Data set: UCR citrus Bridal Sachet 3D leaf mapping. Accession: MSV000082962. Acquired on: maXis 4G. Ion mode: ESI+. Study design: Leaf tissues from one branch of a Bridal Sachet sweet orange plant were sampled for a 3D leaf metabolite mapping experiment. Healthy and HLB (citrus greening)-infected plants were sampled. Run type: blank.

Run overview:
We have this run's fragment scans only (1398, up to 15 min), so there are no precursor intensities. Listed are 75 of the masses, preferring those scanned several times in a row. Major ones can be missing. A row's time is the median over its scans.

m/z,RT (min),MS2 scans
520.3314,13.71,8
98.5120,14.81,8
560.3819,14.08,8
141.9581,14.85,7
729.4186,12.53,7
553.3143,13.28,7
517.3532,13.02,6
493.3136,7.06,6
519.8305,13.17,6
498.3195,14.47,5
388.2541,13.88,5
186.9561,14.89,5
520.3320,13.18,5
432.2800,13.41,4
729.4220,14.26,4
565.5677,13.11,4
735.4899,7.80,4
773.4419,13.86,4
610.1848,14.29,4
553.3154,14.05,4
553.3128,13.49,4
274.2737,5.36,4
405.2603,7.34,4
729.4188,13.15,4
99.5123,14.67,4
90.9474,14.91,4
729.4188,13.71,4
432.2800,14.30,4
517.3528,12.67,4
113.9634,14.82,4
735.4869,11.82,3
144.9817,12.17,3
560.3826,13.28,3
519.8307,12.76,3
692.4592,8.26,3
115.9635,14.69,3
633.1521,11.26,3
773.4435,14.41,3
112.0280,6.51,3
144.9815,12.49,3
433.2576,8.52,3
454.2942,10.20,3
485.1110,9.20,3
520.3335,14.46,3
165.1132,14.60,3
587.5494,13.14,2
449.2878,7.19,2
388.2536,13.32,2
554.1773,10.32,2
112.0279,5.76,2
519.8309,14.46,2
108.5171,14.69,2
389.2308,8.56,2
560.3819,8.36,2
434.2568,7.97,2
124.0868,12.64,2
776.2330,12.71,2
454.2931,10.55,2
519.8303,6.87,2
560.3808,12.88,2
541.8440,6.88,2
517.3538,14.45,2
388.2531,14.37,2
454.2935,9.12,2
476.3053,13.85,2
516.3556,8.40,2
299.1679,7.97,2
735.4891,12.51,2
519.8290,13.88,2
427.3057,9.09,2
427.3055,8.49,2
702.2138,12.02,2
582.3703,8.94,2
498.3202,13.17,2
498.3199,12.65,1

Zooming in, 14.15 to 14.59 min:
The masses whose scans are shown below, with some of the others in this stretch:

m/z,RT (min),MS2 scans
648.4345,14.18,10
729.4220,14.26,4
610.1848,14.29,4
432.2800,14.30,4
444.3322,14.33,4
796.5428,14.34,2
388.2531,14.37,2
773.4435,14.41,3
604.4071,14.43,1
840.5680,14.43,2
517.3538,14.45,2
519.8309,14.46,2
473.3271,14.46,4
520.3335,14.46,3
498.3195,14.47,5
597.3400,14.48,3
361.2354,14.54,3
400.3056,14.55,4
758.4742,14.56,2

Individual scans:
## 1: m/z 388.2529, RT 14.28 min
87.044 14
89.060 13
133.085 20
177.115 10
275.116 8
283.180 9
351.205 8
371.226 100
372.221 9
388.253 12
[M+NH4]+ of C16H34O9; best candidate, uncertain: Octaethylene glycol, OCCOCCOCCOCCOCCOCCOCCOCCO. Class: Organooxygen compounds.
Peaks: 87.044 C4H7O2+ | 89.060 C4H9O2+ | 371.226 C16H35O9+ | 372.221 C15H34NO9+ | 388.253 C16H38NO9+ precursor
Candidates for C16H34O9 [M+NH4]+, with the chance of each: Octaethylene glycol, OCCOCCOCCOCCOCCOCCOCCOCCO 0.68 | not listed 0.32

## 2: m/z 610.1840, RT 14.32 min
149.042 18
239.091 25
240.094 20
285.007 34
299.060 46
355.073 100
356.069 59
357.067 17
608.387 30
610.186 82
Reads as siloxane background ion. This scan alone may not settle the call.

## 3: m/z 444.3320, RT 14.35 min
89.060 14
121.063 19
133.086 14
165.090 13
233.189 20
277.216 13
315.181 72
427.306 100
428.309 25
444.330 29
Likely CC(C)(C)CC(C)(C)c1ccc(OCCOCCOCCOCCOCCO)cc1 (C24H42O6, [M+NH4]+). Class: Benzene and substituted derivatives.
Peaks: 121.063 C8H9O+ | 315.181 C16H27O6+ from *c1ccc(OCCOCCOCCOCCOCCO)cc1 | 427.306 C24H43O6+ | 444.330 C24H46NO6+ precursor
Candidates for C24H42O6 [M+NH4]+, with the chance of each: CC(C)(C)CC(C)(C)c1ccc(OCCOCCOCCOCCOCCO)cc1 0.75 | CCCCCC(C)(C)c1ccc(OCCOCCOCCOCCOCCO)cc1 0.05 | not listed 0.20

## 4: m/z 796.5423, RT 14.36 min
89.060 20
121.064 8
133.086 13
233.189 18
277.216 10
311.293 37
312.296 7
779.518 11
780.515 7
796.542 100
Likely Triton X-100.13, CC(C)(C)CC(C)(C)c1ccc(OCCOCCOCCOCCOCCOCCOCCOCCOCCOCCOCCOCCOCCO)cc1 (C40H74O14, [M+NH4]+).
Peaks: 89.060 C4H9O2+ from *CCOCCO | 121.064 C8H9O+ | 277.216 C18H29O2+ from *CCOCCOc1ccc(C(C)(C)CC(C)(C)C)cc1 | 311.293 C20H39O2+ | 779.518 C40H75O14+ | 796.542 C40H78NO14+ precursor
Candidates for C40H74O14 [M+NH4]+, with the chance of each: Triton X-100.13, CC(C)(C)CC(C)(C)c1ccc(OCCOCCOCCOCCOCCOCCOCCOCCOCCOCCOCCOCCOCCO)cc1 0.70 | not listed 0.30

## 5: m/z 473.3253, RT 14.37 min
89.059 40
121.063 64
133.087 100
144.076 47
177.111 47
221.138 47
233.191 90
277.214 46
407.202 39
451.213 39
By mass alone: 89.059 C4H9O2+. Commonly read as 89.059 (polyethylene glycol unit), though other structures fit.

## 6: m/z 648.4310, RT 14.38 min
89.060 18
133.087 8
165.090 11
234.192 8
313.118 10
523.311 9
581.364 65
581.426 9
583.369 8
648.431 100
Ion formula probably C33H62NO11+. This spectrum alone may not be enough to confirm it.
Peaks: 89.060 C4H9O2+ | 313.118 C22H17O2+ | 523.311 C25H47O11+ | 581.364 C32H53O9+ | 581.426 C30H61O10+ | 648.431 C33H62NO11+ precursor

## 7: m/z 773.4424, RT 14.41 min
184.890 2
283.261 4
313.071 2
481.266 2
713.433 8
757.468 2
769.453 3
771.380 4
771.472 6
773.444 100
Ion formula probably C41H66NaO12+. This scan alone may not settle the call.

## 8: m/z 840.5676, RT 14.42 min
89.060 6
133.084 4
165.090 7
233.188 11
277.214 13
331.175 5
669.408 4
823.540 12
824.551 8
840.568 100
Likely formula C42H78O15 ([M+NH4]+, ion C42H82NO15+). This scan alone may not settle the call.
Peaks: 89.060 C4H9O2+ | 277.214 C18H29O2+ | 331.175 C16H27O7+ | 669.408 C32H61O14+ | 823.540 C42H79O15+ | 840.568 C42H82NO15+ precursor
Candidates for C42H78O15 [M+NH4]+, with the chance of each: Triton X-100.14, CC(C)(C)CC(C)(C)c1ccc(OCCOCCOCCOCCOCCOCCOCCOCCOCCOCCOCCOCCOCCOCCO)cc1 0.30 | CCCCCCCCc1ccc(OCCOCCOCCOCCOCCOCCOCCOCCOCCOCCOCCOCCOCCOCCO)cc1 0.09 | not listed 0.61

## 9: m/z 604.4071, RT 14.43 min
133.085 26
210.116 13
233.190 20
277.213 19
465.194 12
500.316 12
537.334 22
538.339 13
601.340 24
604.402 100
Not annotated.

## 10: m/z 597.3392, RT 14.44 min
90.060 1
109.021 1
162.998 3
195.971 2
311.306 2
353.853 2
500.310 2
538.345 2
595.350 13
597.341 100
The ion is C30H54KO9+. This ion alone may not settle the call.

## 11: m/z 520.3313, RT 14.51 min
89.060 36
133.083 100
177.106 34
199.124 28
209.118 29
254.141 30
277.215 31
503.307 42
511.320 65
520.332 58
Ion formula probably C22H50NO12+. Much of the strong signal is not assigned to this ion.

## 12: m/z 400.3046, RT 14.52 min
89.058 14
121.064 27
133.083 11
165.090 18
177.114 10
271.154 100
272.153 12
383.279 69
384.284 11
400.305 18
[M+NH4]+ of C22H38O5; best candidate, uncertain: Triton X-45(n=4), CC(C)(C)CC(C)(C)c1ccc(OCCOCCOCCOCCO)cc1. Class: Benzene and substituted derivatives.
Peaks: 121.064 C8H9O+ | 271.154 C14H23O5+ | 383.279 C22H39O5+ | 400.305 C22H42NO5+ precursor
Candidates for C22H38O5 [M+NH4]+, with the chance of each: Triton X-45(n=4), CC(C)(C)CC(C)(C)c1ccc(OCCOCCOCCOCCO)cc1 0.66 | CCCCCC(C)(C)c1ccc(OCCOCCOCCOCCO)cc1 0.03 | not listed 0.31

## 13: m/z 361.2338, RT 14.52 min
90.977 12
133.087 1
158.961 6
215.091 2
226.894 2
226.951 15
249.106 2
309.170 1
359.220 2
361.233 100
Ion formula probably C20H34NaO4+. This scan alone may not settle the call.

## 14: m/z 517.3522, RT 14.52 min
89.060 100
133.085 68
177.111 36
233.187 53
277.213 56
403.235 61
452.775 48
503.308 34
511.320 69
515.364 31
Ion formula probably C28H51O8+. What was isolated is the M+2 isotope of that ion.

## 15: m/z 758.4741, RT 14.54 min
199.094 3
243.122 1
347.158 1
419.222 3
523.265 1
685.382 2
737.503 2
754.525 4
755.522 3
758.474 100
The ion is C32H72NO18+. This ion alone may not settle the call.

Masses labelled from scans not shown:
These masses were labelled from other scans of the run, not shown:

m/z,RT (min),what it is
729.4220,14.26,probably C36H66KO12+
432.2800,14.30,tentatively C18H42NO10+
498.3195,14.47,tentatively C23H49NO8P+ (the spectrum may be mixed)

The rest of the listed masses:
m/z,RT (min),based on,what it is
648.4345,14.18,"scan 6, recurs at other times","tentatively C33H62NO11+ (perhaps background, or a peak's tail)"
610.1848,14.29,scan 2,probably a siloxane background ion
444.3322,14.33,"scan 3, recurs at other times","likely CC(C)(C)CC(C)(C)c1ccc(OCCOCCOCCOCCOCCO)cc1, C24H42O6 [M+NH4]+, usually a lab contaminant (perhaps background, or a peak's tail)"
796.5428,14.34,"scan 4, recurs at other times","likely Triton X-100.13, C40H74O14 [M+NH4]+, usually a lab contaminant (perhaps background, or a peak's tail)"
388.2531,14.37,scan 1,"tentatively Octaethylene glycol, C16H34O9 [M+NH4]+, usually a lab contaminant"
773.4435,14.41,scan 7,tentatively C41H66NaO12+
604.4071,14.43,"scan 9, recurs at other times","not assigned (perhaps background, or a peak's tail)"
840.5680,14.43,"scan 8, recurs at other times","probably C42H78O15 [M+NH4]+ (perhaps background, or a peak's tail)"
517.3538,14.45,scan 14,perhaps an isotope peak of C28H51O8+
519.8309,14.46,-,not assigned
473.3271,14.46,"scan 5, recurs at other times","not assigned (perhaps background, or a peak's tail)"
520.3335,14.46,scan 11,tentatively C22H50NO12+ (the spectrum may be mixed)
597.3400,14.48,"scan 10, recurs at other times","probably C30H54KO9+ (perhaps background, or a peak's tail)"
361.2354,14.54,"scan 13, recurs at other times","tentatively C20H34NaO4+ (perhaps background, or a peak's tail)"
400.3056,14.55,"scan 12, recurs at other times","tentatively Triton X-45(n=4), C22H38O5 [M+NH4]+, usually a lab contaminant (perhaps background, or a peak's tail)"
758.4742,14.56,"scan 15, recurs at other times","probably C32H72NO18+ (perhaps background, or a peak's tail)"